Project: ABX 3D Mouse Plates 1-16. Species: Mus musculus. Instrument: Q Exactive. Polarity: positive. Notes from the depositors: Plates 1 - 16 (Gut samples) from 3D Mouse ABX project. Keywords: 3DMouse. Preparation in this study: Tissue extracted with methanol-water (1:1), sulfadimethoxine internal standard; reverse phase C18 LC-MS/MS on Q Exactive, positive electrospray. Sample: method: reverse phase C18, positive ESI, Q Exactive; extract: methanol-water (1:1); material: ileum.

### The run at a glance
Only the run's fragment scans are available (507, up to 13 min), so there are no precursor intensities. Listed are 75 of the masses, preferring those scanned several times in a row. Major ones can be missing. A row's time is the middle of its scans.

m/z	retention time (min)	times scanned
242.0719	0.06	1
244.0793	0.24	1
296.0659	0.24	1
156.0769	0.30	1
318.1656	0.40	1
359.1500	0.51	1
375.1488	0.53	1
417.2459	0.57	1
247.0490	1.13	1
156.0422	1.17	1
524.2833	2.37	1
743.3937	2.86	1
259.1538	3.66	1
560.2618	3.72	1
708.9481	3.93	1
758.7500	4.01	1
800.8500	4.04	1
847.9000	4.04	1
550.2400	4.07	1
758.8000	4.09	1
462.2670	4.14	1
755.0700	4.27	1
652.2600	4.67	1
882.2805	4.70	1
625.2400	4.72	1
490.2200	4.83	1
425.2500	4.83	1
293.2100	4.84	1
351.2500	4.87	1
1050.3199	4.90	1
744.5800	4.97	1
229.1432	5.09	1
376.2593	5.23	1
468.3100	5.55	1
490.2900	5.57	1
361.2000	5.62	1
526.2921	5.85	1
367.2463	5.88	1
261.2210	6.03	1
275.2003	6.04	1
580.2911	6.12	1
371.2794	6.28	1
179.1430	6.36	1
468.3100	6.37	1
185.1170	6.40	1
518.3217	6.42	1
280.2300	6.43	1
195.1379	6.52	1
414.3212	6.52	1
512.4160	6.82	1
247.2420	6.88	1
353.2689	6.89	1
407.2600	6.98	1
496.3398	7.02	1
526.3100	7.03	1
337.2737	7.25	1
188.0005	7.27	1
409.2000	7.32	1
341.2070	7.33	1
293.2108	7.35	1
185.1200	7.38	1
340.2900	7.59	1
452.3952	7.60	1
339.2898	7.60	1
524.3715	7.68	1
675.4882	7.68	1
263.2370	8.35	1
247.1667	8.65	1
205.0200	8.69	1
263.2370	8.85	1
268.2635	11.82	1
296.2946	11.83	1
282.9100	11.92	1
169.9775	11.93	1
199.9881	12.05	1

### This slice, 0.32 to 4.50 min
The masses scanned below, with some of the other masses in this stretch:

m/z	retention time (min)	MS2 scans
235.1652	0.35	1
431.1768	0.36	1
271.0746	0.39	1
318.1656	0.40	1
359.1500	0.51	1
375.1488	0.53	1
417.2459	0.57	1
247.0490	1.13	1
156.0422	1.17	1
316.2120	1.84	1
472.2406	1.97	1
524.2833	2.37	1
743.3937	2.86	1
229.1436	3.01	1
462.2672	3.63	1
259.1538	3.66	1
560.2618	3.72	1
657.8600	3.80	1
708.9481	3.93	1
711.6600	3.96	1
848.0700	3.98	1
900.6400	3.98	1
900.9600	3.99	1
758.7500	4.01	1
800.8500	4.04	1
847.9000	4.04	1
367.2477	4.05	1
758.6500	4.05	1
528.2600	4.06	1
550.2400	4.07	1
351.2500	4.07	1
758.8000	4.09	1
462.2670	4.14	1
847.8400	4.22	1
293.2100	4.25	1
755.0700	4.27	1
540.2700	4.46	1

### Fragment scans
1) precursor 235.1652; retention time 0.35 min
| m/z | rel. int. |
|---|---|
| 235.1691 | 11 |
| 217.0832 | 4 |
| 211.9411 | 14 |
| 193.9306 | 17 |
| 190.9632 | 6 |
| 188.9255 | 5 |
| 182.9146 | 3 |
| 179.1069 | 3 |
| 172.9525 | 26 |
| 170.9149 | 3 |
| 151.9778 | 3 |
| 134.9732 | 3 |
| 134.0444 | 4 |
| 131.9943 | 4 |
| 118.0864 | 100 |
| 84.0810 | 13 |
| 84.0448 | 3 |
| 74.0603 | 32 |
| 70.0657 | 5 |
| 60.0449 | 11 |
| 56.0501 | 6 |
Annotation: Composition C10H23N2O4+; not identified further.
Peak assignments:
m/z 118.0864 C5H12NO2+ (C5H11NO2 lost)
m/z 84.0810 C5H10N+ (C5H13NO4 lost)
m/z 74.0603 C3H8NO+ (C7H15NO3 lost)
m/z 70.0657 C4H8N+ (C6H15NO4 lost)
m/z 60.0449 C2H6NO+ (C8H17NO3 lost)
m/z 56.0501 C3H6N+ (C7H17NO4 lost)

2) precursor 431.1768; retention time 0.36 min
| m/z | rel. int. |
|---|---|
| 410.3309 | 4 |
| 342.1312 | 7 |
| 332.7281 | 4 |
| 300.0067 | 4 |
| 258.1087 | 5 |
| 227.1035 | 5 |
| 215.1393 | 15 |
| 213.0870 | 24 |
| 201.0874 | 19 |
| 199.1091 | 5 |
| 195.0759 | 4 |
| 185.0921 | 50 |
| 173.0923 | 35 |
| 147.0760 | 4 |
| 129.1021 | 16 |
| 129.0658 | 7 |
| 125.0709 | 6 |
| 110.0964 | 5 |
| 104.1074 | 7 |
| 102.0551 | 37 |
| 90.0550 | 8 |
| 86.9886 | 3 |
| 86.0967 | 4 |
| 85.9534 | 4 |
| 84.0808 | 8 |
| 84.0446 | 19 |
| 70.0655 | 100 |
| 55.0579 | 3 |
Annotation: C17H27N4O9+; most likely C17H26N4O9 as [M+H]+. No structure assigned.
Peak assignments:
m/z 258.1087 C10H16N3O5+ (C7H11NO4 lost)
m/z 227.1035 C10H15N2O4+
m/z 215.1393 C10H19N2O3+
m/z 213.0870 C9H13N2O4+
m/z 201.0874 C8H13N2O4+
m/z 185.0921 C8H13N2O3+
m/z 173.0923 C7H13N2O3+
m/z 147.0760 C5H11N2O3+
m/z 129.1021 C6H13N2O+
m/z 129.0658 C5H9N2O2+
m/z 125.0709 C6H9N2O+
m/z 110.0964 C7H12N+
m/z 104.1074 C5H14NO+
m/z 102.0551 C4H8NO2+
m/z 90.0550 C3H8NO2+
m/z 84.0808 C5H10N+
m/z 84.0446 C4H6NO+
m/z 70.0655 C4H8N+
Candidates for C17H26N4O9 [M+H]+, with the chance of each:
0.07 CC(NC(=O)C(CCC(=O)O)NC(=O)C(CC(=O)O)NC(=O)C1CCCN1)C(=O)O (in silico)
0.06 Cortagen, CC(N)C(=O)NC(CCC(=O)O)C(=O)NC(CC(=O)O)C(=O)N1CCCC1C(=O)O
0.05 CC(NC(=O)C(CCC(=O)O)NC(=O)C1CCCN1C(=O)C(N)CC(=O)O)C(=O)O (in silico)
0.82 other

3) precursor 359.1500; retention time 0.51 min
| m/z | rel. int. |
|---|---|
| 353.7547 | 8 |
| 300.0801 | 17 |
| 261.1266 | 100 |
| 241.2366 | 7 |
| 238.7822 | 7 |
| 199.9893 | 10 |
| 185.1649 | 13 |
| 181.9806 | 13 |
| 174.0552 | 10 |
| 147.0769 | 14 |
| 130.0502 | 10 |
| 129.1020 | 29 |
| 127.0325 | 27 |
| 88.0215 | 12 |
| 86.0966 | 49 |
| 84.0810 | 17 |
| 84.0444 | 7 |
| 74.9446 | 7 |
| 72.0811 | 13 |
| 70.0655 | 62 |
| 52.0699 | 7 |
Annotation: Small ions: 147.0769 C5H11N2O3+, 130.0502 C5H8NO3+, 86.0966 C5H12N+, 84.0810 C5H10N+, 84.0444 C4H6NO+, 72.0811 C4H10N+, 70.0655 C4H8N+. Commonly read as 86.0966 (leucine or isoleucine immonium), 84.0810 (lysine or pipecolate immonium), 70.0655 (proline immonium), though other structures fit.

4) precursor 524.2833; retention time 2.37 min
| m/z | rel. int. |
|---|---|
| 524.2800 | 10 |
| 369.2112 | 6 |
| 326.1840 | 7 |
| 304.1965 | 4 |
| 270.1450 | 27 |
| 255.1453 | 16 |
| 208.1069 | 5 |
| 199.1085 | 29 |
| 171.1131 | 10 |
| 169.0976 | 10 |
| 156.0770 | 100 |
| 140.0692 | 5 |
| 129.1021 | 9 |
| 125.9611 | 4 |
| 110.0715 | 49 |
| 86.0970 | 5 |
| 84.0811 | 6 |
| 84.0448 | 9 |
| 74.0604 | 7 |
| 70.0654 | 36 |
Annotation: C23H38N7O7+; most likely C23H37N7O7 as [M+H]+. No structure assigned.
Peak assignments:
m/z 524.2800 C23H38N7O7+ precursor
m/z 369.2112 C12H29N6O7+ (C11H9N lost)
m/z 270.1450 C12H20N3O4+
m/z 255.1453 C11H19N4O3+
m/z 199.1085 C9H15N2O3+
m/z 171.1131 C8H15N2O2+
m/z 169.0976 C8H13N2O2+
m/z 156.0770 C6H10N3O2+
m/z 129.1021 C6H13N2O+
m/z 110.0715 C5H8N3+
m/z 86.0970 C5H12N+
m/z 84.0811 C5H10N+
m/z 84.0448 C4H6NO+
m/z 74.0604 C3H8NO+
m/z 70.0654 C4H8N+
Candidates for C23H37N7O7 [M+H]+, with the chance of each:
0.18 CC(NC(=O)C1CCCN1C(=O)C(N)C(C)O)C(=O)NC(C(=O)NC(Cc1cnc[nH]1)C(=O)O)C(C)C (in silico)
0.82 other

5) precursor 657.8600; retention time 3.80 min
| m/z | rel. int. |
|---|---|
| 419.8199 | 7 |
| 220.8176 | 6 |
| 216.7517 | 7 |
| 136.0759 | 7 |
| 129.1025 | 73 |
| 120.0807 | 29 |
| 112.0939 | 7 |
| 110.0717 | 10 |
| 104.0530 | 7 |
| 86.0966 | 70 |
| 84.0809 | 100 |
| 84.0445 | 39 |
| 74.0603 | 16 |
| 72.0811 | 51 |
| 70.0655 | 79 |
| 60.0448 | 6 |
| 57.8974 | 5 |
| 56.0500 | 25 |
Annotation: Small ions: 136.0759 C8H10NO+, 129.1025 C6H13N2O+, 120.0807 C8H10N+, 86.0966 C5H12N+, 84.0809 C5H10N+, 84.0445 C4H6NO+, 74.0603 C3H8NO+, 72.0811 C4H10N+, 70.0655 C4H8N+, 60.0448 C2H6NO+, 56.0500 C3H6N+. Commonly read as 120.0807 (phenylalanine immonium), 86.0966 (leucine or isoleucine immonium), 84.0809 (lysine or pipecolate immonium), though other structures fit.

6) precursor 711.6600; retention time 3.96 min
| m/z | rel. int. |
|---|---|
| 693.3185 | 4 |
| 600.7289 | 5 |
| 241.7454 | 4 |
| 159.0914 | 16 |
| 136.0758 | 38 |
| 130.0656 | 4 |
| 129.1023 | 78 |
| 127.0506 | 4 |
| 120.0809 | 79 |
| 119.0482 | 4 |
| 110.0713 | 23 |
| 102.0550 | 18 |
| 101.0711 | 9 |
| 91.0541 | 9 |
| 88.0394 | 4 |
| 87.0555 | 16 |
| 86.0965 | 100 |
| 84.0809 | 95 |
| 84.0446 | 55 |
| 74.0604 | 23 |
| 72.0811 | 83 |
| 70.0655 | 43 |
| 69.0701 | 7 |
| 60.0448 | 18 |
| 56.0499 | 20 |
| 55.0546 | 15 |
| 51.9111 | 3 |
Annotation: Candidate ion formulas, none certain: C43H87N2O5+ 0.70. If C43H87N2O5+: peaks explained: 159.0914 C10H11N2+, 136.0758 C8H10NO+, 129.1023 C6H13N2O+, 120.0809 C8H10N+, 119.0482 C8H7O+, 102.0550 C4H8NO2+, 101.0711 C4H9N2O+, 91.0541 C7H7+, 88.0394 C3H6NO2+, 87.0555 C3H7N2O+, 86.0965 C5H12N+, 84.0809 C5H10N+, 84.0446 C4H6NO+, 74.0604 C3H8NO+, 72.0811 C4H10N+, 70.0655 C4H8N+, 69.0701 C5H9+, 60.0448 C2H6NO+, 56.0499 C3H6N+, 55.0546 C4H7+.

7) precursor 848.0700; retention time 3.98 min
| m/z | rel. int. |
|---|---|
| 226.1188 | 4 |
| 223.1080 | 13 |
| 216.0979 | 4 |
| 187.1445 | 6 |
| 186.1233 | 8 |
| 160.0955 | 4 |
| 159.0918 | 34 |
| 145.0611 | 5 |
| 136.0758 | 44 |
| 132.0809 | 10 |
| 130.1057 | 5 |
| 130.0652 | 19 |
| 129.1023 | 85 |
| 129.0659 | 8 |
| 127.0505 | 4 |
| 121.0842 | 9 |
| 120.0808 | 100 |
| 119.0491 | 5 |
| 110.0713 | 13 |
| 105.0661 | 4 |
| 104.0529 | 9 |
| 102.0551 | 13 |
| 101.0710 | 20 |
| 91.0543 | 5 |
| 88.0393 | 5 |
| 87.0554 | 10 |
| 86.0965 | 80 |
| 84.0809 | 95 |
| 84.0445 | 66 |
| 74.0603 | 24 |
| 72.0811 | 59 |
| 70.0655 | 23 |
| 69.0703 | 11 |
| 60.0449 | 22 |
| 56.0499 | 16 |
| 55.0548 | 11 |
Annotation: Small ions: 159.0918 C10H11N2+, 145.0611 C5H9N2O3+, 136.0758 C8H10NO+, 132.0809 C9H10N+, 130.0652 C9H8N+, 129.1023 C6H13N2O+, 129.0659 C5H9N2O2+, 120.0808 C8H10N+, 110.0713 C5H8N3+, 102.0551 C4H8NO2+, 101.0710 C4H9N2O+, 91.0543 C7H7+, 87.0554 C3H7N2O+, 86.0965 C5H12N+, 84.0809 C5H10N+, 84.0445 C4H6NO+, 74.0603 C3H8NO+, 72.0811 C4H10N+, 70.0655 C4H8N+, 69.0703 C5H9+, 60.0449 C2H6NO+, 56.0499 C3H6N+, 55.0548 C4H7+. Commonly read as 159.0918 (tryptophan immonium), 136.0758 (tyrosine immonium), 130.0652 (indole methylene), though other structures fit.

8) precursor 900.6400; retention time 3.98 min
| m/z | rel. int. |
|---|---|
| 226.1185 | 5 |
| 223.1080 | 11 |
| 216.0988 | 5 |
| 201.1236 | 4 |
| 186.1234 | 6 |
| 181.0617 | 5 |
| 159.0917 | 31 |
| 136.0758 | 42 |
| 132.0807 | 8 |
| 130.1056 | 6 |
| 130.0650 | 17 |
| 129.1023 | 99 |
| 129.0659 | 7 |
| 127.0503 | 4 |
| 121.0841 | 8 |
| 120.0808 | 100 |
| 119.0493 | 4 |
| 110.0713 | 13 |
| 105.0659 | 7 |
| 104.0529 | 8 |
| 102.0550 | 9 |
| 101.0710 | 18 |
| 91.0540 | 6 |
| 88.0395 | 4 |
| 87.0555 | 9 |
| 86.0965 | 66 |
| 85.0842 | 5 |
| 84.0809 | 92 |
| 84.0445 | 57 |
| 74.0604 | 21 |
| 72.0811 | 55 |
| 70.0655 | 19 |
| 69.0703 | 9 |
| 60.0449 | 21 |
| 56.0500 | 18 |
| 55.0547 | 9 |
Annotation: Small ions: 159.0917 C10H11N2+, 136.0758 C8H10NO+, 132.0807 C9H10N+, 130.0650 C9H8N+, 129.1023 C6H13N2O+, 129.0659 C5H9N2O2+, 120.0808 C8H10N+, 110.0713 C5H8N3+, 105.0659 C3H9N2O2+, 102.0550 C4H8NO2+, 101.0710 C4H9N2O+, 91.0540 C7H7+, 87.0555 C3H7N2O+, 86.0965 C5H12N+, 84.0809 C5H10N+, 84.0445 C4H6NO+, 74.0604 C3H8NO+, 72.0811 C4H10N+, 70.0655 C4H8N+, 69.0703 C5H9+, 60.0449 C2H6NO+, 56.0500 C3H6N+, 55.0547 C4H7+. Commonly read as 159.0917 (tryptophan immonium), 136.0758 (tyrosine immonium), 130.0650 (indole methylene), though other structures fit.

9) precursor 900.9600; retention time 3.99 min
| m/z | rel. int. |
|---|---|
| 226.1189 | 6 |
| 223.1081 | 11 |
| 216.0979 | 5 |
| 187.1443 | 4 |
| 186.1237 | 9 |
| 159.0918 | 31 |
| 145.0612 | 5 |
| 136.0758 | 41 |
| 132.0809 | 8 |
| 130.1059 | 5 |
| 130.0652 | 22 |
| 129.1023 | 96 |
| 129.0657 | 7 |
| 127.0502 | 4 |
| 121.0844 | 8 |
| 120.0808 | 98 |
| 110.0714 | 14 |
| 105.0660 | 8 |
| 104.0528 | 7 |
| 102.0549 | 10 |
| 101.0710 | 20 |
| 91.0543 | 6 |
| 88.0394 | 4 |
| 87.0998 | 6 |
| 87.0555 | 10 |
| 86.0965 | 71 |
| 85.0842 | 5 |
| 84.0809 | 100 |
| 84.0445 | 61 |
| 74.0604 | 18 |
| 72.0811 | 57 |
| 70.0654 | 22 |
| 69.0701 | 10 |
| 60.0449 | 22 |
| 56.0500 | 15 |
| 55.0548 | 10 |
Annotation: Small ions: 159.0918 C10H11N2+, 136.0758 C8H10NO+, 132.0809 C9H10N+, 130.0652 C9H8N+, 129.1023 C6H13N2O+, 129.0657 C5H9N2O2+, 120.0808 C8H10N+, 110.0714 C5H8N3+, 105.0660 C3H9N2O2+, 102.0549 C4H8NO2+, 101.0710 C4H9N2O+, 91.0543 C7H7+, 87.0555 C3H7N2O+, 86.0965 C5H12N+, 84.0809 C5H10N+, 84.0445 C4H6NO+, 74.0604 C3H8NO+, 72.0811 C4H10N+, 70.0654 C4H8N+, 69.0701 C5H9+, 60.0449 C2H6NO+, 56.0500 C3H6N+, 55.0548 C4H7+. Commonly read as 159.0918 (tryptophan immonium), 136.0758 (tyrosine immonium), 130.0652 (indole methylene), though other structures fit.

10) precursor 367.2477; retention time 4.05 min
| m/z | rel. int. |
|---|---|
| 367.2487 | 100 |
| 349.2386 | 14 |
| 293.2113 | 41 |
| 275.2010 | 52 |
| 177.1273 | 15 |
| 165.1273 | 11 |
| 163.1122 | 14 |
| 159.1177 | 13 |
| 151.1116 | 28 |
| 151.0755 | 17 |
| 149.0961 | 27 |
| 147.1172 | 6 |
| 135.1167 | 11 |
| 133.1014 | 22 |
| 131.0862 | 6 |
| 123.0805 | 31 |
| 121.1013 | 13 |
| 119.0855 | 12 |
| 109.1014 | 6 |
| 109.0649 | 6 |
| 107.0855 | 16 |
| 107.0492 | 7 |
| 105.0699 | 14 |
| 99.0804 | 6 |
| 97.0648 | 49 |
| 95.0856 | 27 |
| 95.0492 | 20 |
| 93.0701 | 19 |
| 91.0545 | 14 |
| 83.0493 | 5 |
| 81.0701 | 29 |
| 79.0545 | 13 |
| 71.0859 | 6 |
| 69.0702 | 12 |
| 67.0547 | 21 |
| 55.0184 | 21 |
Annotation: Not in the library, but it fragments like MG 18:3 offset by +13.9793 = +O -H2. So [M+H]+ of C21H34O5. The scaffold is a hypothesis.
Peak assignments:
m/z 367.2487 C21H35O5+ precursor
m/z 275.2010 C18H27O2+ (C3H8O3 lost)
m/z 177.1273 C12H17O+ (C9H18O4 lost)
m/z 163.1122 C11H15O+
m/z 159.1177 C12H15+
m/z 151.1116 C10H15O+
m/z 149.0961 C10H13O+
m/z 147.1172 C11H15+
m/z 135.1167 C10H15+
m/z 133.1014 C10H13+
m/z 131.0862 C10H11+
m/z 123.0805 C8H11O+
m/z 121.1013 C9H13+
m/z 119.0855 C9H11+
m/z 109.1014 C8H13+
m/z 109.0649 C7H9O+
m/z 107.0855 C8H11+
m/z 107.0492 C7H7O+
m/z 105.0699 C8H9+
m/z 99.0804 C6H11O+
m/z 97.0648 C6H9O+
m/z 95.0856 C7H11+
m/z 95.0492 C6H7O+
m/z 93.0701 C7H9+
m/z 91.0545 C7H7+
m/z 83.0493 C5H7O+
m/z 81.0701 C6H9+
m/z 79.0545 C6H7+
m/z 69.0702 C5H9+
m/z 67.0547 C5H7+

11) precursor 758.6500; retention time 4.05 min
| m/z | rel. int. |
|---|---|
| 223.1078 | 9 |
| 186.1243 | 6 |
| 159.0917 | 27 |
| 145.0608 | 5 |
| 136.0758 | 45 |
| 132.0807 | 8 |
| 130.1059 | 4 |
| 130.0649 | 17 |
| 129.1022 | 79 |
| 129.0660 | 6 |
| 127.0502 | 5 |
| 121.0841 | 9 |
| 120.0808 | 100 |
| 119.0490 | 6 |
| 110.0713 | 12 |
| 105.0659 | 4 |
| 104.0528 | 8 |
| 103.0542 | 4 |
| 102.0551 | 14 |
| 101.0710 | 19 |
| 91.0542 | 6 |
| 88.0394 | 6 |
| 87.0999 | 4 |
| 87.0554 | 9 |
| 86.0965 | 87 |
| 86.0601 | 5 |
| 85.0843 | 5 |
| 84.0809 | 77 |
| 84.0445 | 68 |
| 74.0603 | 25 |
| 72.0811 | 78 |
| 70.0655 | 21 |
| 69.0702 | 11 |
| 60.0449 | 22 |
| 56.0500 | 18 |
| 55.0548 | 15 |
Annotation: Small ions: 159.0917 C10H11N2+, 136.0758 C8H10NO+, 132.0807 C9H10N+, 130.0649 C9H8N+, 129.1022 C6H13N2O+, 129.0660 C5H9N2O2+, 120.0808 C8H10N+, 110.0713 C5H8N3+, 102.0551 C4H8NO2+, 101.0710 C4H9N2O+, 91.0542 C7H7+, 88.0394 C3H6NO2+, 87.0554 C3H7N2O+, 86.0965 C5H12N+, 84.0809 C5H10N+, 84.0445 C4H6NO+, 74.0603 C3H8NO+, 72.0811 C4H10N+, 70.0655 C4H8N+, 69.0702 C5H9+, 60.0449 C2H6NO+, 56.0500 C3H6N+, 55.0548 C4H7+. Commonly read as 159.0917 (tryptophan immonium), 136.0758 (tyrosine immonium), 130.0649 (indole methylene), though other structures fit.

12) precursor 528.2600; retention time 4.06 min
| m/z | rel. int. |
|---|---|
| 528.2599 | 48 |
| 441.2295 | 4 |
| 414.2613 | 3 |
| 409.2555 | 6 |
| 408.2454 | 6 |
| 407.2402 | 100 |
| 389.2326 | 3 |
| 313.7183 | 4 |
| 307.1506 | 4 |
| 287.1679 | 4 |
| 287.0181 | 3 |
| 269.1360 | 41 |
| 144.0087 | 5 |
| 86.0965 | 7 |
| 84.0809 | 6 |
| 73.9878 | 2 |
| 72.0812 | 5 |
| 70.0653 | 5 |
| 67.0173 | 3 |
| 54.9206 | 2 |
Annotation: Tentative composition C30H34N5O4+. This spectrum alone may not be enough to confirm it.

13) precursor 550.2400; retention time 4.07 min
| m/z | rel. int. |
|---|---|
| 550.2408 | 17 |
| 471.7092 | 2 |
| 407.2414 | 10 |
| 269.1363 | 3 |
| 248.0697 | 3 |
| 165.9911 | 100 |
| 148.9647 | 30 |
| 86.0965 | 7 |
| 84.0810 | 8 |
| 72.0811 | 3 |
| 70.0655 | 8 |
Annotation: Small ions: 86.0965 C5H12N+, 84.0810 C5H10N+, 70.0655 C4H8N+.

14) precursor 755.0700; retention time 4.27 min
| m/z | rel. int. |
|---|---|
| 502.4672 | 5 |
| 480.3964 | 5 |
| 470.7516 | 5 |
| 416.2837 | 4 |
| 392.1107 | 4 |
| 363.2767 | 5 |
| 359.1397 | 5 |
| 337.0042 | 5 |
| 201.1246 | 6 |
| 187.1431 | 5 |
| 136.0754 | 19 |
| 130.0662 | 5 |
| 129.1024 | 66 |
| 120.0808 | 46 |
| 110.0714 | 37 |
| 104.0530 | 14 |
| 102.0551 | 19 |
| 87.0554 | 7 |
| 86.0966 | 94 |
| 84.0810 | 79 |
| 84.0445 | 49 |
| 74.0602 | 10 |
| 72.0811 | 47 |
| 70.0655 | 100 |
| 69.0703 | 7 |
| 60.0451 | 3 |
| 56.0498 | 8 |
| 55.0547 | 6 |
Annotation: Small ions: 129.1024 C6H13N2O+, 120.0808 C8H10N+, 110.0714 C5H8N3+, 102.0551 C4H8NO2+, 87.0554 C3H7N2O+, 86.0966 C5H12N+, 84.0810 C5H10N+, 84.0445 C4H6NO+, 74.0602 C3H8NO+, 72.0811 C4H10N+, 70.0655 C4H8N+, 69.0703 C5H9+, 56.0498 C3H6N+, 55.0547 C4H7+. Commonly read as 120.0808 (phenylalanine immonium), 110.0714 (histidine immonium), 86.0966 (leucine or isoleucine immonium), though other structures fit.

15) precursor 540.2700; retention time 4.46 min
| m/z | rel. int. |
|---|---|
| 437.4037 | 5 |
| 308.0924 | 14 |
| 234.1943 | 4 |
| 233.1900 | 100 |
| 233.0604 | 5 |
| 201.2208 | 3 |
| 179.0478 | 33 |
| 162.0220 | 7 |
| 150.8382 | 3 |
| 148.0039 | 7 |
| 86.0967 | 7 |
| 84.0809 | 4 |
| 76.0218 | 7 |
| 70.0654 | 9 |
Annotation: Small ions: 86.0967 C5H12N+, 70.0654 C4H8N+. Candidate ion formulas, none certain: C29H38N3O7+ 0.30.

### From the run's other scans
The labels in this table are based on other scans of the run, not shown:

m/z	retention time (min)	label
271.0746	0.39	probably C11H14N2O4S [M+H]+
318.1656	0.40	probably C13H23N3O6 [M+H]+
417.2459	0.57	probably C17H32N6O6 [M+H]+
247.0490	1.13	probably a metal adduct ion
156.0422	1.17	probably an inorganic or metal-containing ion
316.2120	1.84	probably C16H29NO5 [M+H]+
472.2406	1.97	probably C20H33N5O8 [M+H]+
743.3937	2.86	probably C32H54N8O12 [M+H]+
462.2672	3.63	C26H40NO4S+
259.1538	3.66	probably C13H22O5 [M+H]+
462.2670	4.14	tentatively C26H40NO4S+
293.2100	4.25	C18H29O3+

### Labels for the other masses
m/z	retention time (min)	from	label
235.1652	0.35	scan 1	C10H23N2O4+
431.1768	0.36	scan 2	probably C17H26N4O9 [M+H]+
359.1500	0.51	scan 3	not assigned
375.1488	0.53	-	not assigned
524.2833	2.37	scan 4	probably C23H37N7O7 [M+H]+
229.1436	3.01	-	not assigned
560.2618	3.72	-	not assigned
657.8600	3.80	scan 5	not assigned
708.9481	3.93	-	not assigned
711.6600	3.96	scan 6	not assigned
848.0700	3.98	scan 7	not assigned
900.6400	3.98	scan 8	not assigned
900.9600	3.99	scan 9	not assigned
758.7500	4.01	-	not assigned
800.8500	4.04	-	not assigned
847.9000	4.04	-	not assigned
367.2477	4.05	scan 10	probably C21H34O5 [M+H]+
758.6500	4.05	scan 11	not assigned
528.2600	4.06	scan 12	tentatively C30H34N5O4+
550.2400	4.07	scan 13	not assigned
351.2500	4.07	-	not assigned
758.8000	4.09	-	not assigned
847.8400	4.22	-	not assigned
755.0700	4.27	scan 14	not assigned
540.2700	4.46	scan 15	not assigned